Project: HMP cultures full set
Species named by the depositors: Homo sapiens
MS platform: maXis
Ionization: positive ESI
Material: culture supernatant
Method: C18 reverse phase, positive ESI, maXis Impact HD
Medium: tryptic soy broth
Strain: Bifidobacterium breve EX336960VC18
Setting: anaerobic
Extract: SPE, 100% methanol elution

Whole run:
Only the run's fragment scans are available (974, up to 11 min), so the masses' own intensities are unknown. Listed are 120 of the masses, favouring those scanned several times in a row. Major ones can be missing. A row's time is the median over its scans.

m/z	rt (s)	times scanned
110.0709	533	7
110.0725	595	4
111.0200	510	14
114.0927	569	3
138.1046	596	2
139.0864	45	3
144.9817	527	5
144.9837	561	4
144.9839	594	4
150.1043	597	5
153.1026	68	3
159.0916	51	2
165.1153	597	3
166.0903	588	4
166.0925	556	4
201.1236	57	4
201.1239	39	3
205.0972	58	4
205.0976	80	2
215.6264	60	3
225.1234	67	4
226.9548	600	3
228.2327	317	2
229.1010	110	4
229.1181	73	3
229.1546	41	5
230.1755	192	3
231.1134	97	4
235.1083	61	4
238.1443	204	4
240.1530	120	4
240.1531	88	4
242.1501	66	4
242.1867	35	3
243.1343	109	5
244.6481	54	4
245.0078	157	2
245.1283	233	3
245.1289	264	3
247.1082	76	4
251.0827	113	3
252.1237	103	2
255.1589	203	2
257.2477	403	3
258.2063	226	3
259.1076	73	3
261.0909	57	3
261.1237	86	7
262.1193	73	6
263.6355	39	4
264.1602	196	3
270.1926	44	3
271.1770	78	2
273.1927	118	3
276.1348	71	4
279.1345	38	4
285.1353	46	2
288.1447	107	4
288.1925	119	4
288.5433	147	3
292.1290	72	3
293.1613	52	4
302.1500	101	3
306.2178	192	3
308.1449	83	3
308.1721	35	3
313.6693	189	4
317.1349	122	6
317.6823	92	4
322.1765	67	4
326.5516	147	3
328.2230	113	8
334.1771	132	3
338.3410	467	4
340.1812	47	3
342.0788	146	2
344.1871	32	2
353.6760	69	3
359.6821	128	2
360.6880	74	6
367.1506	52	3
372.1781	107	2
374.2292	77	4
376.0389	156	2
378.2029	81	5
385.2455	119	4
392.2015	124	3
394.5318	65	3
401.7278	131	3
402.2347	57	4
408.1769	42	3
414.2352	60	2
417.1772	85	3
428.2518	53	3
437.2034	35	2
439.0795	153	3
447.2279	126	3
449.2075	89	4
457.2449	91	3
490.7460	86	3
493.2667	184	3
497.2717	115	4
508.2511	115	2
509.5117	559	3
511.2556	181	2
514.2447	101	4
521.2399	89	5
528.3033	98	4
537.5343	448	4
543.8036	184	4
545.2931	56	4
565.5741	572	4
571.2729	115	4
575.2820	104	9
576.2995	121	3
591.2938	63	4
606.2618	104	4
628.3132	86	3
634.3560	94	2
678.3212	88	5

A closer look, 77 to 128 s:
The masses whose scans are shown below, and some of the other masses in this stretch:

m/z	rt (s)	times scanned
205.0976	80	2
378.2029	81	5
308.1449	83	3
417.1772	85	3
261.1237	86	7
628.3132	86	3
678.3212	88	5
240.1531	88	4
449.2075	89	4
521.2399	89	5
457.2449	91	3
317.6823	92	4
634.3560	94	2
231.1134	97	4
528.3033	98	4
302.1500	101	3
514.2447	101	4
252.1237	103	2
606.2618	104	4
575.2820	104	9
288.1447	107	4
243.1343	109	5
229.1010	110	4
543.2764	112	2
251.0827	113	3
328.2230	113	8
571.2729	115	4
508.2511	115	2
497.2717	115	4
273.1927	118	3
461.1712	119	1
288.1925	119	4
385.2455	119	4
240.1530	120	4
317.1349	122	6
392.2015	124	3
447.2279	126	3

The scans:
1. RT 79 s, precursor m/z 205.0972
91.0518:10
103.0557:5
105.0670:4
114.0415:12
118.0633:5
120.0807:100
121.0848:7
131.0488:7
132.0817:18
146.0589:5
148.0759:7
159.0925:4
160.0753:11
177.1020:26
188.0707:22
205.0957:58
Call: Composition C11H13N2O2+; not identified further. (p = 1.00).
Annotated peaks: 205.0957 = C11H13N2O2+ precursor; 188.0707 = C11H10NO2+; 177.1020 = C10H13N2O+; 160.0753 = C10H10NO+; 148.0759 = C9H10NO+; 146.0589 = C9H8NO+; 132.0817 = C9H10N+; 131.0488 = C9H7O+; 120.0807 = C8H10N+

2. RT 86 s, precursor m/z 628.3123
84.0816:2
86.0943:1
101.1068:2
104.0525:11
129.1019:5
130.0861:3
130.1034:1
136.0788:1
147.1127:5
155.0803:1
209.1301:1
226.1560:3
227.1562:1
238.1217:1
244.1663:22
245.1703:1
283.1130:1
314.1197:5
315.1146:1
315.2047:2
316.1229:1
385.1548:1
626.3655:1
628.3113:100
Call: C27H46N7O8S+; most likely C27H45N7O8S as [M+H]+. No structure assigned. (p = 0.96). Class: Polypeptides.
Ranked candidates for C27H45N7O8S [M+H]+: 20% CSCCC(NC(=O)C(C)NC(=O)C1CCC(=O)N1)C(=O)NC(C)C(=O)N1CCCC1C(=O)NC(CCCCN)C(=O)O (in silico); 80% not listed
Annotated peaks: 628.3113 = C27H46N7O8S+ precursor; 385.1548 = C16H25N4O5S+; 244.1663 = C11H22N3O3+; 227.1562 = C12H23N2S+; 147.1127 = C6H15N2O2+; 136.0788 = C5H14NOS+; 130.0861 = C6H12NO2+; 129.1019 = C6H13N2O+; 104.0525 = C4H10NS+; 101.1068 = C5H13N2+; 84.0816 = C5H10N+

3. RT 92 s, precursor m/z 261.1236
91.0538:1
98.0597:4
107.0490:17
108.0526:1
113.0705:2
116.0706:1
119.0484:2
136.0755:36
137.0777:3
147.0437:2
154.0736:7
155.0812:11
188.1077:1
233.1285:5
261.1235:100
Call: Level 3: C14H16N2O3 | [M+H]+ | cyclo(tyrosyl-prolyl) or isomer | O=C1C(Cc2ccc(O)cc2)N=C(O)C2CCCN12. Class: Organic acids and derivatives > Carboxylic acids and derivatives.
Annotated peaks: 261.1235 = C14H17N2O3+ precursor; 233.1285 = C13H17N2O2+; 188.1077 = C12H14NO+; 155.0812 = C7H11N2O2+; 154.0736 = C7H10N2O2+•; 147.0437 = C9H7O2+; 136.0755 = C8H10NO+; 119.0484 = C8H7O+; 113.0705 = C5H9N2O+; 107.0490 = C7H7O+; 98.0597 = C5H8NO+; 91.0538 = C7H7+

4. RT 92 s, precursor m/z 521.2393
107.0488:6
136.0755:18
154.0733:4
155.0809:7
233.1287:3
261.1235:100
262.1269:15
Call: Appears at about the same time as scan 3, and the two masses fit one molecule, C14H16N2O3, as [M+H]+ there and [2M+H]+ here. So this ion is probably C28H33N4O6+.
Annotated peaks: 261.1235 = C14H17N2O3+; 155.0809 = C7H11N2O2+; 136.0755 = C8H10NO+; 107.0488 = C7H7O+

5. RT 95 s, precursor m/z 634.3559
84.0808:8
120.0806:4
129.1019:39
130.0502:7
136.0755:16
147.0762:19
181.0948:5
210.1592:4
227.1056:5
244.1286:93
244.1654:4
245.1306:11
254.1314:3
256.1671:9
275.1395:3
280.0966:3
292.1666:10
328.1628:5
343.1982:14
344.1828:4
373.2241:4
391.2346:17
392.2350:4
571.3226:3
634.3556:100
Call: C30H48N7O8+; most likely C30H47N7O8 as [M+H]+. No structure assigned. (p = 0.97). Class: Carboxylic acids and derivatives.
Ranked candidates for C30H47N7O8 [M+H]+: 21% CC(C)C(NC(=O)C(CCCCN)NC(=O)C(N)Cc1ccc(O)cc1)C(=O)N1CCCC1C(=O)NC(CCC(N)=O)C(=O)O (in silico); 4% CC(C)C(NC(=O)C(Cc1ccc(O)cc1)NC(=O)C(N)CCCCN)C(=O)N1CCCC1C(=O)NC(CCC(N)=O)C(=O)O (in silico); 75% not listed
Annotated peaks: 634.3556 = C30H48N7O8+ precursor; 343.1982 = C15H27N4O5+; 244.1654 = C11H22N3O3+; 210.1592 = C11H20N3O+; 147.0762 = C5H11N2O3+; 136.0755 = C8H10NO+; 130.0502 = C5H8NO3+; 129.1019 = C6H13N2O+; 84.0808 = C5H10N+

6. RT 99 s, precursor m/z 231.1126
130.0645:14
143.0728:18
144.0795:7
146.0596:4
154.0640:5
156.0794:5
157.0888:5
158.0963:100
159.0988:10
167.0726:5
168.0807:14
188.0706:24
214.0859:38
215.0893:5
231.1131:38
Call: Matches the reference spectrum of Tetrahydroharman-3-carboxylic acid. Formula C13H14N2O2, ion [M+H]+, structure CC1NC(C(=O)O)Cc2c1[nH]c1ccccc21. Belongs to Alkaloids and derivatives > Harmala alkaloids.
Annotated peaks: 231.1131 = C13H15N2O2+ precursor; 214.0859 = C13H12NO2+; 188.0706 = C11H10NO2+; 168.0807 = C12H10N+; 158.0963 = C11H12N+; 154.0640 = C11H8N+; 146.0596 = C9H8NO+; 144.0795 = C10H10N+; 143.0728 = C10H9N+•; 130.0645 = C9H8N+ indolylmethyl (quinolinium)

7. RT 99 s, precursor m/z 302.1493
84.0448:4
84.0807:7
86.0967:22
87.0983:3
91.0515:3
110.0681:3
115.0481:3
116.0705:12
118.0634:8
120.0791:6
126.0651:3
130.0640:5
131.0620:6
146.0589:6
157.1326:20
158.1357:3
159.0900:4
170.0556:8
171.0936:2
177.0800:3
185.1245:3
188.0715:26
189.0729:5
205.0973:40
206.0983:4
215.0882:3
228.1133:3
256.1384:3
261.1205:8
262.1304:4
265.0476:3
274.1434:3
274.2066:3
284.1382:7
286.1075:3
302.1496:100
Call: Composition C16H20N3O3+; not identified further. (p = 0.98). Class: Carboxylic acids and derivatives.
Annotated peaks: 302.1496 = C16H20N3O3+ precursor; 284.1382 = C16H18N3O2+; 228.1133 = C13H14N3O+; 205.0973 = C11H13N2O2+; 188.0715 = C11H10NO2+; 170.0556 = C6H8N3O3+; 146.0589 = C9H8NO+; 130.0640 = C9H8N+; 126.0651 = C5H8N3O+; 116.0705 = C5H10NO2+; 86.0967 = C5H12N+; 84.0807 = C5H10N+; 84.0448 = C4H6NO+

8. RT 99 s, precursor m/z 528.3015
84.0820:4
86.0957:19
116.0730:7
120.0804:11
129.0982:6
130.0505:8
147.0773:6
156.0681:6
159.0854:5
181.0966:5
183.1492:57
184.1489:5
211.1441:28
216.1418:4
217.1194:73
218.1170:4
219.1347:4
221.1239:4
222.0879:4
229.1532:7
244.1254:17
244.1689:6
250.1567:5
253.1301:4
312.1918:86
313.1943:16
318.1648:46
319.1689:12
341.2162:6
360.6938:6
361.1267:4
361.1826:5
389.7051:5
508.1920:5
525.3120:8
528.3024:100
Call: C24H42N5O8+; most likely C24H41N5O8 as [M+H]+. No structure assigned. (p = 0.95). Class: Polypeptides.
Ranked candidates for C24H41N5O8 [M+H]+: 8% CCC(C)C(NC(=O)C1CCCN1)C(=O)NC(C(=O)N1CCCC1C(=O)NC(C(=O)O)C(C)O)C(C)O (in silico); 5% CC(C)CC(NC(=O)C1CCCN1)C(=O)NC(C(=O)N1CCCC1C(=O)NC(C(=O)O)C(C)O)C(C)O (in silico); 87% not listed
Annotated peaks: 528.3024 = C24H42N5O8+ precursor; 318.1648 = C13H24N3O6+; 312.1918 = C15H26N3O4+; 253.1301 = C11H17N4O3+; 244.1689 = C16H22NO+; 244.1254 = C5H18N5O6+; 222.0879 = C10H12N3O3+; 221.1239 = C7H17N4O4+; 219.1347 = C9H19N2O4+; 218.1170 = C13H16NO2+; 217.1194 = C9H17N2O4+; 211.1441 = C11H19N2O2+; 183.1492 = C10H19N2O+; 181.0966 = C9H13N2O2+; 147.0773 = C5H11N2O3+; 130.0505 = C5H8NO3+; 120.0804 = C8H10N+; 86.0957 = C5H12N+; 84.0820 = C5H10N+

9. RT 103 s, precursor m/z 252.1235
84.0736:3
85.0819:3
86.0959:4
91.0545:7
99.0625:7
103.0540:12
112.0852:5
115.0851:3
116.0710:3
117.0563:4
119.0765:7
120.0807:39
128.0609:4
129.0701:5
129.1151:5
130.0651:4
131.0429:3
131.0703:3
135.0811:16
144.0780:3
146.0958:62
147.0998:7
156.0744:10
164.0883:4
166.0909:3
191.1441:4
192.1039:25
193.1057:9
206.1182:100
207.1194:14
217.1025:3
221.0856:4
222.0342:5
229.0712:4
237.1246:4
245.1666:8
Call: C13H18NO4+; most likely C13H17NO4 as [M+H]+. No structure assigned. (p = 0.96). Class: Carboxylic acids and derivatives.
Annotated peaks: 206.1182 = C12H16NO2+; 146.0958 = C10H12N+; 135.0811 = C9H11O+; 129.0701 = C10H9+; 120.0807 = C8H10N+; 103.0540 = C8H7+; 91.0545 = C7H7+

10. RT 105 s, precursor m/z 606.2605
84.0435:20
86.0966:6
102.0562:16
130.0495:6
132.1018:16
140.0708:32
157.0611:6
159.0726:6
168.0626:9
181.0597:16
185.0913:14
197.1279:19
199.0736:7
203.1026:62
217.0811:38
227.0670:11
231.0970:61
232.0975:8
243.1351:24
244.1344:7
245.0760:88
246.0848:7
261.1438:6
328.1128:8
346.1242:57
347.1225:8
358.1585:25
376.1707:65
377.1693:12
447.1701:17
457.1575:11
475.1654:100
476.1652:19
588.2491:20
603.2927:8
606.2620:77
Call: C24H40N5O13+; most likely C24H39N5O13 as [M+H]+. No structure assigned. (p = 0.97).
Ranked candidates for C24H39N5O13 [M+H]+: 6% CCC(C)C(NC(=O)C(CCC(=O)O)NC(=O)C(CC(=O)O)NC(=O)C(CCC(=O)O)NC(=O)C(N)C(C)O)C(=O)O (in silico); 4% CC(C)CC(NC(=O)C(CCC(=O)O)NC(=O)C(CC(=O)O)NC(=O)C(CCC(=O)O)NC(=O)C(N)C(C)O)C(=O)O (in silico); 90% not listed
Annotated peaks: 606.2620 = C24H40N5O13+ precursor; 588.2491 = C24H38N5O12+; 475.1654 = C18H27N4O11+; 447.1701 = C17H27N4O10+; 376.1707 = C15H26N3O8+; 346.1242 = C13H20N3O8+; 328.1128 = C13H18N3O7+; 261.1438 = C11H21N2O5+; 245.0760 = C9H13N2O6+; 244.1344 = C15H18NO2+; 243.1351 = C11H19N2O4+; 231.0970 = C9H15N2O5+; 227.0670 = C9H11N2O5+; 217.0811 = C8H13N2O5+; 203.1026 = C8H15N2O4+; 197.1279 = C10H17N2O2+; 185.0913 = C8H13N2O3+; 181.0597 = C8H9N2O3+; 157.0611 = C6H9N2O3+; 140.0708 = C7H10NO2+; 132.1018 = C6H14NO2+; 130.0495 = C5H8NO3+; 86.0966 = C5H12N+; 84.0435 = C4H6NO+

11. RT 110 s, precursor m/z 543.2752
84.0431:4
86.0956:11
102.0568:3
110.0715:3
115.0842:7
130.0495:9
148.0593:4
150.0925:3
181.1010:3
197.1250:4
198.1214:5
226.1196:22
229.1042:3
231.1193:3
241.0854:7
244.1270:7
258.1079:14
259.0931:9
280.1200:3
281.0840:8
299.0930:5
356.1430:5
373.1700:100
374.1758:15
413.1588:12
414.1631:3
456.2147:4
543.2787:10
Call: C23H39N6O9+; most likely C23H38N6O9 as [M+H]+. No structure assigned. (p = 0.96).
Ranked candidates for C23H38N6O9 [M+H]+: 12% CCC(C)C(NC(=O)CN)C(=O)N1CCCC1C(=O)NC(CCC(N)=O)C(=O)NC(CCC(=O)O)C(=O)O (in silico); 9% CC(C)CC(NC(=O)CN)C(=O)N1CCCC1C(=O)NC(CCC(N)=O)C(=O)NC(CCC(=O)O)C(=O)O (in silico); 79% not listed
Annotated peaks: 543.2787 = C23H39N6O9+ precursor; 413.1588 = C21H23N3O6+•; 299.0930 = C6H15N6O8+; 258.1079 = C10H16N3O5+; 241.0854 = C15H13O3+; 197.1250 = C5H17N4O4+; 130.0495 = C5H8NO3+; 86.0956 = C5H12N+

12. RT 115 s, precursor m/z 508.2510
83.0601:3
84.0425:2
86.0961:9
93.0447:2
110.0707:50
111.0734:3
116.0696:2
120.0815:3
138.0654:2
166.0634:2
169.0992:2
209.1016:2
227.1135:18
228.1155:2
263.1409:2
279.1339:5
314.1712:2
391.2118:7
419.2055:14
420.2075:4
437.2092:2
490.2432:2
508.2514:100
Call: C22H34N7O7+; most likely C22H33N7O7 as [M+H]+. No structure assigned. (p = 0.91). Class: Polypeptides.
Ranked candidates for C22H33N7O7 [M+H]+: 21% CCC(C)C(NC(=O)CNC(=O)C1CCC(=O)N1)C(=O)NC(Cc1cnc[nH]1)C(=O)NC(C)C(=O)O (in silico); 79% not listed
Annotated peaks: 508.2514 = C22H34N7O7+ precursor; 490.2432 = C22H32N7O6+; 419.2055 = C19H27N6O5+; 120.0815 = C8H10N+; 110.0707 = C5H8N3+; 86.0961 = C5H12N+; 83.0601 = C4H7N2+

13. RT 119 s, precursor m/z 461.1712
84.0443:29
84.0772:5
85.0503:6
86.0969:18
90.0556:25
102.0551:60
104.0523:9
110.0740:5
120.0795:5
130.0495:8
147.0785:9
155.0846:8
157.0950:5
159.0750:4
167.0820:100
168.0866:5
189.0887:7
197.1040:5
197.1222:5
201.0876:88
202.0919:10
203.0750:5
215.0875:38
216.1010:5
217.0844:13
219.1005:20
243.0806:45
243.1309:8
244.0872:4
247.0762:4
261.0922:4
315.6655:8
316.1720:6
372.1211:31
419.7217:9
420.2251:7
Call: C18H29N4O8S+; most likely C18H28N4O8S as [M+H]+. No structure assigned. (p = 0.93). Class: Polypeptides.
Ranked candidates: 17% CSCCC(NC(=O)C1CCC(=O)N1)C(=O)NC(CCC(=O)O)C(=O)NC(C)C(=O)O as [M+H]+ (in silico); 3% CSCCC(NC(=O)C(N)CCC(=O)O)C(=O)NC(CCC(=O)O)C(=O)NC(C)C(=O)O as [M+H-H2O]+ (in silico); 80% not listed
Annotated peaks: 372.1211 = C15H22N3O6S+; 244.0872 = C16H10N3+; 243.1309 = C6H19N4O6+; 219.1005 = C13H15O3+; 216.1010 = C13H14NO2+; 203.0750 = C9H15O3S+; 201.0876 = C8H13N2O4+; 197.1040 = C8H13N4O2+; 167.0820 = C8H11N2O2+; 155.0846 = C12H11+; 130.0495 = C5H8NO3+; 120.0795 = C8H10N+; 104.0523 = C4H10NS+; 102.0551 = C4H8NO2+; 90.0556 = C3H8NO2+; 86.0969 = C5H12N+; 84.0443 = C4H6NO+

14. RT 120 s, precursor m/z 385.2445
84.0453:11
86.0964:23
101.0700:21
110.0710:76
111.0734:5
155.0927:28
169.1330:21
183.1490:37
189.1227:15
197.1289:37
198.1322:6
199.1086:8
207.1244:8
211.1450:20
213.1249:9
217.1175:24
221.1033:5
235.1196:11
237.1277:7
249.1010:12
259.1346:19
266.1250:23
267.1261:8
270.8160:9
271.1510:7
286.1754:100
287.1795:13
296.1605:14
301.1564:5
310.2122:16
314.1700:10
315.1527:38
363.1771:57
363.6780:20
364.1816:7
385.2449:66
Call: C18H33N4O5+; most likely C18H32N4O5 as [M+H]+. No structure assigned. (p = 0.94). Class: Polypeptides.
Ranked candidates for C18H32N4O5 [M+H]+: 15% CC(C)CC(NC(=O)C1CCCN1C(=O)C(N)C(C)C)C(=O)NCC(=O)O (in silico); 4% CCC(C)C(NC(=O)C1CCCN1C(=O)C(N)C(C)C)C(=O)NCC(=O)O (in silico); 81% not listed
Annotated peaks: 385.2449 = C18H33N4O5+ precursor; 314.1700 = C14H24N3O5+; 310.2122 = C16H28N3O3+; 296.1605 = C14H22N3O4+; 286.1754 = C13H24N3O4+; 266.1250 = C13H18N2O4+•; 259.1346 = C16H19O3+; 235.1196 = C13H17NO3+•; 217.1175 = C9H17N2O4+; 213.1249 = C10H17N2O3+; 211.1450 = C11H19N2O2+; 207.1244 = C10H15N4O+; 199.1086 = C9H15N2O3+; 197.1289 = C10H17N2O2+; 189.1227 = C8H17N2O3+; 183.1490 = C10H19N2O+; 169.1330 = C9H17N2O+; 155.0927 = C6H11N4O+; 110.0710 = C5H8N3+; 101.0700 = C4H9N2O+; 86.0964 = C5H12N+; 84.0453 = C4H6NO+

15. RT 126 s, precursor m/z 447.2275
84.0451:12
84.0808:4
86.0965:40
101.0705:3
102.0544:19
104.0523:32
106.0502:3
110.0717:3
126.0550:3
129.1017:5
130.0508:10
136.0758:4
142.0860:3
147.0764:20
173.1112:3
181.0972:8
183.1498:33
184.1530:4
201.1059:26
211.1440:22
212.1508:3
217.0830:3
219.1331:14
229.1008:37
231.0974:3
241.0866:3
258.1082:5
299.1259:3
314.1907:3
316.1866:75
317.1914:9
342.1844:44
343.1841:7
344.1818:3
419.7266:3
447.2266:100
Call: C19H35N4O6S+; most likely C19H34N4O6S as [M+H]+. No structure assigned. (p = 0.97).
Ranked candidates for C19H34N4O6S [M+H]+: 8% CSCCC(N)C(=O)N1CCCC1C(=O)NC(CC(C)C)C(=O)NC(CO)C(=O)O (in silico); 7% CCC(C)C(NC(=O)C1CCCN1C(=O)C(N)CCSC)C(=O)NC(CO)C(=O)O (in silico); 85% not listed
Annotated peaks: 447.2266 = C19H35N4O6S+ precursor; 343.1841 = C16H27N2O6+; 342.1844 = C16H28N3O3S+; 316.1866 = C14H26N3O5+; 258.1082 = C10H16N3O5+; 231.0974 = C9H15N2O5+; 219.1331 = C9H19N2O4+; 211.1440 = C11H19N2O2+; 201.1059 = C9H17N2OS+; 183.1498 = C10H19N2O+; 181.0972 = C9H13N2O2+; 173.1112 = C8H17N2S+; 147.0764 = C5H11N2O3+; 136.0758 = C8H10NO+; 130.0508 = C5H8NO3+; 129.1017 = C6H13N2O+; 106.0502 = C3H8NO3+; 104.0523 = C4H10NS+; 102.0544 = C4H8NO2+; 86.0965 = C5H12N+; 84.0808 = C5H10N+; 84.0451 = C4H6NO+

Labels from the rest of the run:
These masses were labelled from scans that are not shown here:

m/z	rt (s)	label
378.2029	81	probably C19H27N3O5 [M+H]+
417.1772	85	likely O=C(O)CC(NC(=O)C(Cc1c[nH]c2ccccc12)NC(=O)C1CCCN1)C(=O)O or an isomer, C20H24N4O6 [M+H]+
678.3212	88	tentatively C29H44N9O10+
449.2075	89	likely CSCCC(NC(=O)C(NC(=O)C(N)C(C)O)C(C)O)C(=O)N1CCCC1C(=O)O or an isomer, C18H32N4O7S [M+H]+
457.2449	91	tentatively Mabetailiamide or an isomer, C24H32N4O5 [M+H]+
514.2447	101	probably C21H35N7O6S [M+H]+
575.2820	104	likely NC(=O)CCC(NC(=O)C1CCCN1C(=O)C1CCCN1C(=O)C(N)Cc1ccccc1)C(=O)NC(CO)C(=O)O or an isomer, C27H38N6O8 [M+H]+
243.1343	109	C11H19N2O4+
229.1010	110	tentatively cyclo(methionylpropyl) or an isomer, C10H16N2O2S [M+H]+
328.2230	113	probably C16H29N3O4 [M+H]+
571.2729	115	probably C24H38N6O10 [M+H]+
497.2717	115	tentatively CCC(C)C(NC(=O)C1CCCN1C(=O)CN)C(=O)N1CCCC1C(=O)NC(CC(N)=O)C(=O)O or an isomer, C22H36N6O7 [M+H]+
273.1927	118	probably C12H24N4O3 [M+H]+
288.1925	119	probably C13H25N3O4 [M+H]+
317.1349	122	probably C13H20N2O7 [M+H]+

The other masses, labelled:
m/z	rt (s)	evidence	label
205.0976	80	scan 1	C11H13N2O2+
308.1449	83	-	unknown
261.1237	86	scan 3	tentatively cyclo(tyrosyl-prolyl) or an isomer, C14H16N2O3 [M+H]+
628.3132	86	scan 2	probably C27H45N7O8S [M+H]+
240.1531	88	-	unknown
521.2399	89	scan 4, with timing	probably [2M+H]+ of the molecule that gives 261.1237 (tentatively cyclo(tyrosyl-prolyl) or an isomer)
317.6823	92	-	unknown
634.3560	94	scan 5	probably C30H47N7O8 [M+H]+
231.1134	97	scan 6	putatively Tetrahydroharman-3-carboxylic acid, C13H14N2O2 [M+H]+
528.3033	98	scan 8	probably C24H41N5O8 [M+H]+
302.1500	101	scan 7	C16H20N3O3+
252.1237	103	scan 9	probably C13H17NO4 [M+H]+
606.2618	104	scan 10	probably C24H39N5O13 [M+H]+
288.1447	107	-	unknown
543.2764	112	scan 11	probably C23H38N6O9 [M+H]+
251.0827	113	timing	probably [M+Na]+ of the molecule that gives 229.1010 (tentatively cyclo(methionylpropyl) or an isomer)
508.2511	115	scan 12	probably C22H33N7O7 [M+H]+
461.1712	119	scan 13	probably C18H28N4O8S [M+H]+
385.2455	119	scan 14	probably C18H32N4O5 [M+H]+
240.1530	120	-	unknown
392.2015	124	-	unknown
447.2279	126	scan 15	probably C19H34N4O6S [M+H]+

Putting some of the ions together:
- At 86 s, 2 masses probably come from one molecule, tentatively cyclo(tyrosyl-prolyl) or an isomer (C14H16N2O3): 261.1237 [M+H]+ and 521.2399 [2M+H]+.
- At 110 s, 2 masses probably come from one molecule, tentatively cyclo(methionylpropyl) or an isomer (C10H16N2O2S): 229.1010 [M+H]+ and 251.0827 [M+Na]+.